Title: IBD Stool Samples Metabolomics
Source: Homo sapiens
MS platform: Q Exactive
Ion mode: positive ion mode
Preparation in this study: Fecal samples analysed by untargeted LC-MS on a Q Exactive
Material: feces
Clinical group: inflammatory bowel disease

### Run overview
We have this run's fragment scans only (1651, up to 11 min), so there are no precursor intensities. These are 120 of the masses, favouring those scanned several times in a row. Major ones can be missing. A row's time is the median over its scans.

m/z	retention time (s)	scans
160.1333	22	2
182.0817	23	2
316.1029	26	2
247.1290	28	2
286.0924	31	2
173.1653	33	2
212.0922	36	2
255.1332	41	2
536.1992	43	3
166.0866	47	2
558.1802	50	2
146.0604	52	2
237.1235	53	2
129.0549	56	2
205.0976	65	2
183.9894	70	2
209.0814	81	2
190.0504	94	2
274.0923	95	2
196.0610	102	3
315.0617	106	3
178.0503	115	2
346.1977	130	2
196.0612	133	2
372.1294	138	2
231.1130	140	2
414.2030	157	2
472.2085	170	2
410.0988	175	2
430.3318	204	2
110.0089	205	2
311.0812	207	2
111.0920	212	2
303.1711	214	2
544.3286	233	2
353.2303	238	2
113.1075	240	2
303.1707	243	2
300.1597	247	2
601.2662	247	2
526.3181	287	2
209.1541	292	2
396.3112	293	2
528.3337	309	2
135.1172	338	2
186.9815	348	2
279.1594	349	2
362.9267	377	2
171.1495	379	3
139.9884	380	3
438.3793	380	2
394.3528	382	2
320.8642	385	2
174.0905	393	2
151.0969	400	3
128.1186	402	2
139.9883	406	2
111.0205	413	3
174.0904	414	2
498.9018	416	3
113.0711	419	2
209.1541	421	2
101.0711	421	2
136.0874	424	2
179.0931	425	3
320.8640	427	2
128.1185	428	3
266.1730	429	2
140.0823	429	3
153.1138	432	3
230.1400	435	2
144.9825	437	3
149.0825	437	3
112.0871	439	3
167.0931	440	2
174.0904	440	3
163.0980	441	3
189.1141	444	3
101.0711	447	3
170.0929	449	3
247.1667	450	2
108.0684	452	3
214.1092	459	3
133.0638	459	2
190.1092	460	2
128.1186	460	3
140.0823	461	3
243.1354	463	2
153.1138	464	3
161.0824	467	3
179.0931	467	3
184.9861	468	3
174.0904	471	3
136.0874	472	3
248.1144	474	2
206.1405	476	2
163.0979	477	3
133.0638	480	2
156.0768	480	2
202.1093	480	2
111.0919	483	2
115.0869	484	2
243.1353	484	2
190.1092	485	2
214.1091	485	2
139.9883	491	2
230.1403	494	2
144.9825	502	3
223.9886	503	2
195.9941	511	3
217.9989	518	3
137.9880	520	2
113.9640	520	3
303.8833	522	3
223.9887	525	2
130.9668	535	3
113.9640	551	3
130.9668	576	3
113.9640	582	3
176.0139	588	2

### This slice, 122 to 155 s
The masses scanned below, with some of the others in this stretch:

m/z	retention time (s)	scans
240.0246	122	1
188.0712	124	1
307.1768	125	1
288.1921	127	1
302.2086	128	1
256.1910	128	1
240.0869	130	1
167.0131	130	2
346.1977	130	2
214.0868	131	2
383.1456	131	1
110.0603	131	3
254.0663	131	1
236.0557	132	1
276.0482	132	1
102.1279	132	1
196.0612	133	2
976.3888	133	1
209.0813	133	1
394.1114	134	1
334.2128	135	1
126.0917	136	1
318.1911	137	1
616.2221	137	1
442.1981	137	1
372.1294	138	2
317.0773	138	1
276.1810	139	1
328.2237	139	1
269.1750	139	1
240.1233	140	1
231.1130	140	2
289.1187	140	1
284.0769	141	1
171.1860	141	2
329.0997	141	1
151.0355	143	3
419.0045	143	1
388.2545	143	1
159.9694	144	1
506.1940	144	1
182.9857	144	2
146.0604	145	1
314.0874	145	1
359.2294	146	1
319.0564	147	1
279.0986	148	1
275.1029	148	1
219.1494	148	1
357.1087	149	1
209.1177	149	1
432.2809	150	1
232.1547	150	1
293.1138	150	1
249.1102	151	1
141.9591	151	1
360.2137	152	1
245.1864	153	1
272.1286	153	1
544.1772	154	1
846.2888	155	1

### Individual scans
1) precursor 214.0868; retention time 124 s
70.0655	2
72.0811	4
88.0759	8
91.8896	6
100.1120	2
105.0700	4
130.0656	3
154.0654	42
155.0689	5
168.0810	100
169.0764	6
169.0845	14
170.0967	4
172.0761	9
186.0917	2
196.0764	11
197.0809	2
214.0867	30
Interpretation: The ion is C13H12NO2+. Confidence 1.00.
Peak formulas, by exact mass:
  105.0700: C8H9+
  154.0654: C11H8N+ (loss of C2H4O2)
  168.0810: C12H10N+ (loss of CH2O2)
  170.0967: C12H12N+ (loss of CO2)
  172.0761: C11H10NO+ (loss of C2H2O)
  196.0764: C13H10NO+ (loss of H2O)
  214.0867: C13H12NO2+ precursor

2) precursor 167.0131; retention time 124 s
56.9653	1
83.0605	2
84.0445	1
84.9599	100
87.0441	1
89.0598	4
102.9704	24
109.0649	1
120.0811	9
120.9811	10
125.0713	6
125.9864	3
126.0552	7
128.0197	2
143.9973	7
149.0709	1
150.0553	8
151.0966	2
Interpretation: Probably not a sample metabolite as such: calcium adduct ion, CaC5H7N2O2+. Confidence 0.86.

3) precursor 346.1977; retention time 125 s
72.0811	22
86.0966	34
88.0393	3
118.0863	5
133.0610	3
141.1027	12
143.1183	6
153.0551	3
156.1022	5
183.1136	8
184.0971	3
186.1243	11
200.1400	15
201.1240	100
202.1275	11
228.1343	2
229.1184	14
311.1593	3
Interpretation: Tentatively Asp-Leu-Val, CC(C)CC(NC(=O)C(N)CC(=O)O)C(=O)NC(C(=O)O)C(C)C or a related isomer (C15H27N3O6, [M+H]+). Confidence 0.52.
Structure candidates for C15H27N3O6 [M+H]+, most likely first:
  Asp-Leu-Val, CC(C)CC(NC(=O)C(N)CC(=O)O)C(=O)NC(C(=O)O)C(C)C (8%)
  Asp-Ile-Val, CCC(C)C(NC(=O)C(N)CC(=O)O)C(=O)NC(C(=O)O)C(C)C (7%)
  other (85%)
Peak formulas, by exact mass:
  72.0811: C4H10N+
  86.0966: C5H12N+
  118.0863: C5H12NO2+
  141.1027: C7H13N2O+
  143.1183: C7H15N2O+
  156.1022: C8H14NO2+
  183.1136: C9H15N2O2+
  186.1243: C8H16N3O2+
  200.1400: C9H18N3O2+
  201.1240: C9H17N2O3+
  229.1184: C10H17N2O4+

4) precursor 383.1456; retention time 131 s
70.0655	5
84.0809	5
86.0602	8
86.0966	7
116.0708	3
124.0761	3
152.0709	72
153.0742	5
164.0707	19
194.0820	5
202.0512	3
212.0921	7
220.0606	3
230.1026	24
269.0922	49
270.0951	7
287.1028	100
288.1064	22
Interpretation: Ranked ion formulas (unconfirmed): C17H23N2O8+ 0.57. The first would be C17H22N2O8 as [M+H]+. If C17H23N2O8+: assigned ions: 287.1028 C15H15N2O4+, 269.0922 C15H13N2O3+, 230.1026 C10H16NO5+, 212.0921 C10H14NO4+, 194.0820 C10H12NO3+, 164.0707 C9H10NO2+, 152.0709 C8H10NO2+, 86.0966 C5H12N+, 86.0602 C4H8NO+, 84.0809 C5H10N+, 70.0655 C4H8N+. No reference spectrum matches.

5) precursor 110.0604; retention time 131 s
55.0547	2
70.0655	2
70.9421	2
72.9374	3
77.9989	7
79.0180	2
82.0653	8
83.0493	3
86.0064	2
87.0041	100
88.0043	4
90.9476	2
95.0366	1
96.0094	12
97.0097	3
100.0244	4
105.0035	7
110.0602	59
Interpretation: The ion is C6H8NO+. A better scan would help confirm this. Much of the strong signal is not assigned to this ion.

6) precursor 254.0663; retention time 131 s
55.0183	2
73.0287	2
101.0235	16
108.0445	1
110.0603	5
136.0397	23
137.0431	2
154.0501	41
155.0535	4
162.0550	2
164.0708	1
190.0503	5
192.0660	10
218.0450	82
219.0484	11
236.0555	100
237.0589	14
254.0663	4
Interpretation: The ion is C11H12NO6+. Confidence 1.00.
Peak formulas, by exact mass:
  101.0235: C4H5O3+
  110.0603: C6H8NO+
  136.0397: C7H6NO2+
  154.0501: C7H8NO3+
  190.0503: C10H8NO3+ (loss of CH2O2 + H2O)
  192.0660: C10H10NO3+ (loss of CH2O3)
  218.0450: C11H8NO4+ (loss of 2 H2O)
  236.0555: C11H10NO5+ (loss of H2O)
  254.0663: C11H12NO6+ precursor

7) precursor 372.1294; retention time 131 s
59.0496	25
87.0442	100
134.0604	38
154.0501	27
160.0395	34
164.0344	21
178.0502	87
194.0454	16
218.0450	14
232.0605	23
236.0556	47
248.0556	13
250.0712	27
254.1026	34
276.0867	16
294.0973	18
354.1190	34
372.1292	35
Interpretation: The ion is C16H22NO9+. Confidence 0.95.
Peak formulas, by exact mass:
  59.0496: C3H7O+
  87.0442: C4H7O2+
  134.0604: C8H8NO+
  154.0501: C7H8NO3+
  160.0395: C9H6NO2+
  164.0344: C8H6NO3+
  178.0502: C9H8NO3+
  194.0454: C9H8NO4+
  236.0556: C11H10NO5+
  250.0712: C12H12NO5+
  254.1026: C12H16NO5+
  276.0867: C14H14NO5+
  294.0973: C14H16NO6+ (loss of C2H6O3)
  354.1190: C16H20NO8+ (loss of H2O)
  372.1292: C16H22NO9+ precursor

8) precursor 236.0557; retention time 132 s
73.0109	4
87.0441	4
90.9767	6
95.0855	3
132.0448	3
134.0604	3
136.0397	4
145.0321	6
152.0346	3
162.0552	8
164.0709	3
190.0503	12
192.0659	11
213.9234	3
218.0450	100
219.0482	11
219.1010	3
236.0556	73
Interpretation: The ion is C11H10NO5+. Confidence 1.00.
Peak formulas, by exact mass:
  162.0552: C9H8NO2+ (loss of C2H2O3)
  190.0503: C10H8NO3+ (loss of CH2O2)
  192.0659: C10H10NO3+ (loss of CO2)
  218.0450: C11H8NO4+ (loss of H2O)
  236.0556: C11H10NO5+ precursor

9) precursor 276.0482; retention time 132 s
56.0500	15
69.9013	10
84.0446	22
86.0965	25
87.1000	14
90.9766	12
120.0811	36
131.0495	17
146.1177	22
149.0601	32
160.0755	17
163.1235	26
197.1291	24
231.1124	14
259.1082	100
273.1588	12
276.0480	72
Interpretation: The ion is C11H11NNaO6+. Another ion of the same compound would help confirm this.

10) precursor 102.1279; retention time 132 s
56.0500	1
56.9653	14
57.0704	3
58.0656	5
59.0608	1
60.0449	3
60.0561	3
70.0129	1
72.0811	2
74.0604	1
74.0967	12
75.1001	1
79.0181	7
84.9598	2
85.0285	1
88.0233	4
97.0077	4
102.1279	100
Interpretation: Tentative composition C6H16N+.

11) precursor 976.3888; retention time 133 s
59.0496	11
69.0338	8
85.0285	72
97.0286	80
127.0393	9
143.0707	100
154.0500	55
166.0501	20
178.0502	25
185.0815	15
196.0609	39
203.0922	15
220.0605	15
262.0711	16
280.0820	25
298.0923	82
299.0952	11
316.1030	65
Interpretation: Low-mass fragments fit 154.0500 C7H8NO3+, 143.0707 C7H11O3+, 127.0393 C6H7O3+, 97.0286 C5H5O2+, 85.0285 C4H5O2+, 69.0338 C4H5O+, 59.0496 C3H7O+. Formula: undetermined. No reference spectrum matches.

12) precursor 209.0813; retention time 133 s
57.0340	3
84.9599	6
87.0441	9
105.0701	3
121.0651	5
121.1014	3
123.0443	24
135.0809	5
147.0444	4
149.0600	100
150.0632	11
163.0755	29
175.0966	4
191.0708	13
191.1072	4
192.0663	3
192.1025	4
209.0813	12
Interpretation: The ion is C11H13O4+. Confidence 1.00.
Peak formulas, by exact mass:
  87.0441: C4H7O2+
  121.0651: C8H9O+ (loss of C3H4O3)
  123.0443: C7H7O2+ (loss of C4H6O2)
  135.0809: C9H11O+ (loss of C2H2O3)
  147.0444: C9H7O2+ (loss of C2H6O2)
  149.0600: C9H9O2+ (loss of C2H4O2)
  163.0755: C10H11O2+ (loss of CH2O2)
  191.0708: C11H11O3+ (loss of H2O)
  209.0813: C11H13O4+ precursor

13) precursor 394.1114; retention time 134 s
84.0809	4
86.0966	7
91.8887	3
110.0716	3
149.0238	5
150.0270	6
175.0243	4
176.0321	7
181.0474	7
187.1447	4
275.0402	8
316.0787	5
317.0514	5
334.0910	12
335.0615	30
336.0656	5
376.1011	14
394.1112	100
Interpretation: Level 4: C16H21NO9 | [M+Na]+.
Peak formulas, by exact mass:
  84.0809: C5H10N+
  86.0966: C5H12N+
  149.0238: C8H5O3+
  175.0243: C6H7O6+
  176.0321: C7H7NNaO3+
  181.0474: C7H10NaO4+
  275.0402: C10H11O9+
  316.0787: C14H15NNaO6+ (loss of C2H6O3)
  334.0910: C14H17NNaO7+ (loss of C2H4O2)
  335.0615: C13H14NNaO8+•
  376.1011: C16H19NNaO8+ (loss of H2O)
  394.1112: C16H21NNaO9+ precursor

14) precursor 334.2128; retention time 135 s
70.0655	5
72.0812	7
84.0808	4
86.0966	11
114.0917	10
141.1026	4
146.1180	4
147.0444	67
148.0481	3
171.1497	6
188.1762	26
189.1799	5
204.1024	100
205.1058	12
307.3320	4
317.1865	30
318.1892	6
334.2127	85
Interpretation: The ion is C18H28N3O3+. Confidence 1.00.
Peak formulas, by exact mass:
  70.0655: C4H8N+
  72.0812: C4H10N+
  86.0966: C5H12N+
  114.0917: C6H12NO+
  141.1026: C7H13N2O+
  146.1180: C7H16NO2+
  147.0444: C9H7O2+
  171.1497: C9H19N2O+
  188.1762: C9H22N3O+
  204.1024: C12H14NO2+
  317.1865: C18H25N2O3+ (loss of NH3)
  334.2127: C18H28N3O3+ precursor

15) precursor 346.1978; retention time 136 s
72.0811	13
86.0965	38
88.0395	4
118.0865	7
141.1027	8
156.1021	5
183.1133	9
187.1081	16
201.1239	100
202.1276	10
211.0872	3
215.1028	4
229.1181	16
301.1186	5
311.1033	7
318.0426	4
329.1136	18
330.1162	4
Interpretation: Ion C15H28N3O6+, likely [M+H]+ of C15H27N3O6; structure open. Confidence 0.97.
Peak formulas, by exact mass:
  72.0811: C4H10N+
  86.0965: C5H12N+
  118.0865: C5H12NO2+
  141.1027: C7H13N2O+
  156.1021: C8H14NO2+
  183.1133: C9H15N2O2+
  187.1081: C8H15N2O3+
  201.1239: C9H17N2O3+
  229.1181: C10H17N2O4+

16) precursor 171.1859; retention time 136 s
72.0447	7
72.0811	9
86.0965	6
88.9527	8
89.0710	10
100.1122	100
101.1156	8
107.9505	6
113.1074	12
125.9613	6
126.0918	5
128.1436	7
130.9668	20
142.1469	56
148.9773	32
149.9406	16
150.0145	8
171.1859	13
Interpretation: Ion C10H23N2+, likely [M+H]+ of C10H22N2; structure open. Confidence 0.87.
Structure candidates for C10H22N2 [M+H]+, most likely first:
  N,N,N',N'-tetraethylethene-1,2-diamine, CCN(C=CN(CC)CC)CC (17%)
  other (83%)
Peak formulas, by exact mass:
  72.0811: C4H10N+ (loss of C6H13N)
  86.0965: C5H12N+ (loss of C5H11N)
  100.1122: C6H14N+ (loss of C4H9N)
  113.1074: C6H13N2+ (loss of C4H10)
  128.1436: C8H18N+ (loss of C2H5N)
  171.1859: C10H23N2+ precursor

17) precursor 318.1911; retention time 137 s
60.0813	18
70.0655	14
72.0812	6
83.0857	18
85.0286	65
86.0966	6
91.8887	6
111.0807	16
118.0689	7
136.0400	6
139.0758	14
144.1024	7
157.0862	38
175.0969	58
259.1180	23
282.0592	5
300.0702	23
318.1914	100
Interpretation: CAR 8:1;O2, C15H27NO6, [M+H]+; acylcarnitine by its class-specific fragments. Only the carbons, unsaturation and extra oxygens of the chain are known.
Peak formulas, by exact mass:
  60.0813: C3H10N+
  70.0655: C4H8N+
  72.0812: C4H10N+
  83.0857: C6H11+
  85.0286: C4H5O2+
  86.0966: C5H12N+
  111.0807: C7H11O+
  136.0400: C7H6NO2+
  139.0758: C8H11O2+
  144.1024: C7H14NO2+
  157.0862: C8H13O3+
  175.0969: C8H15O4+
  259.1180: C12H19O6+ (loss of C3H9N)
  318.1914: C15H28NO6+ precursor

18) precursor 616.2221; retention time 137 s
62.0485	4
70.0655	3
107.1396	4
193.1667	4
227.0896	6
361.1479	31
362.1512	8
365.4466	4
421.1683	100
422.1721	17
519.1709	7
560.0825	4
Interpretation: Ion C25H39NNaO15+, likely [M+Na]+ of C25H39NO15; structure open. Another ion of the same compound would help confirm this. Confidence 0.76.
Peak formulas, by exact mass:
  227.0896: C9H16NaO5+
  361.1479: C14H26NaO9+
  421.1683: C16H30NaO11+

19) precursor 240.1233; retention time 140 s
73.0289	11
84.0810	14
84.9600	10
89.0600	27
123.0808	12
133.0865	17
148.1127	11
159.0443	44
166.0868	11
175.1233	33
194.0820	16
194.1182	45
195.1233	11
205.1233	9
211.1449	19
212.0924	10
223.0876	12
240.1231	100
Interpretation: Tentative composition C12H18NO4+. Confidence 0.80.
Peak formulas, by exact mass:
  73.0289: C3H5O2+
  84.0810: C5H10N+
  89.0600: C4H9O2+
  123.0808: C8H11O+
  133.0865: C6H13O3+
  148.1127: C10H14N+ (loss of C2H4O4)
  159.0443: C10H7O2+
  166.0868: C9H12NO2+ (loss of C3H6O2)
  194.0820: C10H12NO3+ (loss of C2H6O)
  194.1182: C11H16NO2+ (loss of CH2O2)
  212.0924: C10H14NO4+ (loss of C2H4)
  240.1231: C12H18NO4+ precursor

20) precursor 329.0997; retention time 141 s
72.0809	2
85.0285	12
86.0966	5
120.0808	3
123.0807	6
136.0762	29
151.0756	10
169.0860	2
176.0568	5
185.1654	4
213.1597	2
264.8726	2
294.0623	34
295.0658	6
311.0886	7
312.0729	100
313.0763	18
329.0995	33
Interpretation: Ion C14H13N6O4+, likely [M+H]+ of C14H12N6O4; structure open. Confidence 0.81.
Structure candidates for C14H12N6O4 [M+H]+, most likely first:
  Nc1nc2ncc(CNc3ccc(C(=O)O)c(O)c3)nc2c(=O)[nH]1 (40%)
  NC(=O)c1cc(C(=O)Cn2cnc3c(=O)[nH]c(N)nc32)ccc1O (7%)
  other (53%)
Peak formulas, by exact mass:
  85.0285: C4H5O2+
  136.0762: C8H10NO+
  176.0568: C7H6N5O+
  294.0623: C14H8N5O3+ (loss of H2O + NH3)
  311.0886: C14H11N6O3+ (loss of H2O)
  312.0729: C14H10N5O4+ (loss of NH3)
  329.0995: C14H13N6O4+ precursor

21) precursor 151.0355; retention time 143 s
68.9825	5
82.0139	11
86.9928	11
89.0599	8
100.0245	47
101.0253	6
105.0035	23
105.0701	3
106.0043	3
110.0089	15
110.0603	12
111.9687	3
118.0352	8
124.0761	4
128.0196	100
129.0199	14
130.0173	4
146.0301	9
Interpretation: Probably not a sample metabolite as such: magnesium adduct ion, MgC5H7N2O2+. Confidence 0.79.

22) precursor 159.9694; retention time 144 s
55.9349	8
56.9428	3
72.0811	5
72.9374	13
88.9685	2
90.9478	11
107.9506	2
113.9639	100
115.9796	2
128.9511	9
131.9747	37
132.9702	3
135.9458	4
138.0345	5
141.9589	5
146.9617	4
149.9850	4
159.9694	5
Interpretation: Likely inorganic or metal-containing ion. Confidence 0.80.

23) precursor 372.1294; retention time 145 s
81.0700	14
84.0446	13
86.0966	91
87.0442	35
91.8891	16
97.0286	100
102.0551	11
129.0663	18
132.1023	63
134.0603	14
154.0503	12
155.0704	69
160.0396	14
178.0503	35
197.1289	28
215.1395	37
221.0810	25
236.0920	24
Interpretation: Comes out with scan 13, and the two masses fit one molecule, C16H21NO9, as [M+Na]+ there and [M+H]+ here. That would make the ion C16H22NO9+.
Peak formulas, by exact mass:
  81.0700: C6H9+
  84.0446: C4H6NO+
  86.0966: C5H12N+
  87.0442: C4H7O2+
  97.0286: C5H5O2+
  102.0551: C4H8NO2+
  132.1023: C6H14NO2+
  134.0603: C8H8NO+
  154.0503: C7H8NO3+
  155.0704: C8H11O3+
  160.0396: C9H6NO2+
  178.0503: C9H8NO3+
  221.0810: C12H13O4+
  236.0920: C12H14NO4+

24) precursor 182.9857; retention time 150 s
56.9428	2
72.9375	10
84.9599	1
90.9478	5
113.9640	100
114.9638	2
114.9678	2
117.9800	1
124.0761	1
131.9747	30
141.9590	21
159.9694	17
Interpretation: Likely inorganic or metal-containing ion. Confidence 0.80.

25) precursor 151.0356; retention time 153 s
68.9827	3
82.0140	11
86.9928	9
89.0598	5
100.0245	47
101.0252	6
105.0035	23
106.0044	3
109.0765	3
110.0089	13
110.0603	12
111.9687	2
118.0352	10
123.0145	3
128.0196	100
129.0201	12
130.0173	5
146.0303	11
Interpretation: Probably not a sample metabolite as such: magnesium adduct ion, MgC5H7N2O2+. Confidence 0.79.

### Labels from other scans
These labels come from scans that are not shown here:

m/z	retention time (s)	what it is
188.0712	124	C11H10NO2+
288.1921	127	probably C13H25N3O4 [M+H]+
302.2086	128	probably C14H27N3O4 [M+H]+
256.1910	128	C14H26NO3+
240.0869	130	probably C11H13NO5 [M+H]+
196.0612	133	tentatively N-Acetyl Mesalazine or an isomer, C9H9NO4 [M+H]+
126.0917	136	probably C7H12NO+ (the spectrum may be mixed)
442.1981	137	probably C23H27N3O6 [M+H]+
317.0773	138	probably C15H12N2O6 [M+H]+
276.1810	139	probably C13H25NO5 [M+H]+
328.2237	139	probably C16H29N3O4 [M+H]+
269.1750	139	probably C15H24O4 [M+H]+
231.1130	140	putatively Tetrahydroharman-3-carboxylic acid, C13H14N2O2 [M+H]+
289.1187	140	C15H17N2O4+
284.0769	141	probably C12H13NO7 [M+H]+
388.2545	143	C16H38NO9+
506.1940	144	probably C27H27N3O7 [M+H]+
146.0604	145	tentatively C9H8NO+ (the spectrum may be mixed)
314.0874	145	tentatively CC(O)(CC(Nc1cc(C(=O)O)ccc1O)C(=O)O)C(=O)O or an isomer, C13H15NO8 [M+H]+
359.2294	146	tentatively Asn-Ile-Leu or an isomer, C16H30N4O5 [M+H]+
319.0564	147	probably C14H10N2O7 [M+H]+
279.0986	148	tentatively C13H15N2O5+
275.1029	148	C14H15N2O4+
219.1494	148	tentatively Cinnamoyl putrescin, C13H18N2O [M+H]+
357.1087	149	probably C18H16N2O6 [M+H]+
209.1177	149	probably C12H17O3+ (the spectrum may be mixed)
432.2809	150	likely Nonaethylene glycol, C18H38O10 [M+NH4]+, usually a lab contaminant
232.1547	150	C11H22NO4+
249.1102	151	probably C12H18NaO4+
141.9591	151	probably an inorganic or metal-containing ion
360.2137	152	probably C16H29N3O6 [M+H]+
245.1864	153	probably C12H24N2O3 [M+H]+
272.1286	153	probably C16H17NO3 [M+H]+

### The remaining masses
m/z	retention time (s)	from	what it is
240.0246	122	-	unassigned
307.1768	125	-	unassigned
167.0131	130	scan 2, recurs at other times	probably a calcium adduct ion (perhaps background, or a peak's tail)
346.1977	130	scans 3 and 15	tentatively Asp-Leu-Val or an isomer, C15H27N3O6 [M+H]+
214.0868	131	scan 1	C13H12NO2+
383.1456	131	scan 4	unassigned
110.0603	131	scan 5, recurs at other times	probably C6H8NO+ (the spectrum may be mixed) (perhaps background, or a peak's tail)
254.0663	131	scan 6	C11H12NO6+
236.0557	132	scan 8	C11H10NO5+
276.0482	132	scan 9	probably C11H11NNaO6+
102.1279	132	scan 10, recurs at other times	tentatively C6H16N+ (perhaps background, or a peak's tail)
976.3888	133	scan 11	unassigned
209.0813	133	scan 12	C11H13O4+
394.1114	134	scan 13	probably C16H21NO9 [M+Na]+
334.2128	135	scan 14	C18H28N3O3+
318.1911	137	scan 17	CAR 8:1;O2, C15H27NO6 [M+H]+
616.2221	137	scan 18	probably C25H39NO15 [M+Na]+
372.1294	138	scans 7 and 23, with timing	probably [M+H]+ of the molecule that gives 394.1114 (C16H21NO9)
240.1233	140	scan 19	tentatively C12H18NO4+
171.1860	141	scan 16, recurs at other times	probably C10H22N2 [M+H]+ (perhaps background, or a peak's tail)
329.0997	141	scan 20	probably C14H12N6O4 [M+H]+
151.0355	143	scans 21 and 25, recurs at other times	probably a magnesium adduct ion (perhaps background, or a peak's tail)
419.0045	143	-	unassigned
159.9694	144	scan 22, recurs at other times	probably an inorganic or metal-containing ion (perhaps background, or a peak's tail)
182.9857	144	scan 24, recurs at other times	probably an inorganic or metal-containing ion (perhaps background, or a peak's tail)
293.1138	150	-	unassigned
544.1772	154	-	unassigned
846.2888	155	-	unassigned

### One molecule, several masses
- At 134 s, 2 masses probably come from one molecule, C16H21NO9: 394.1114 [M+Na]+ and 372.1294 [M+H]+.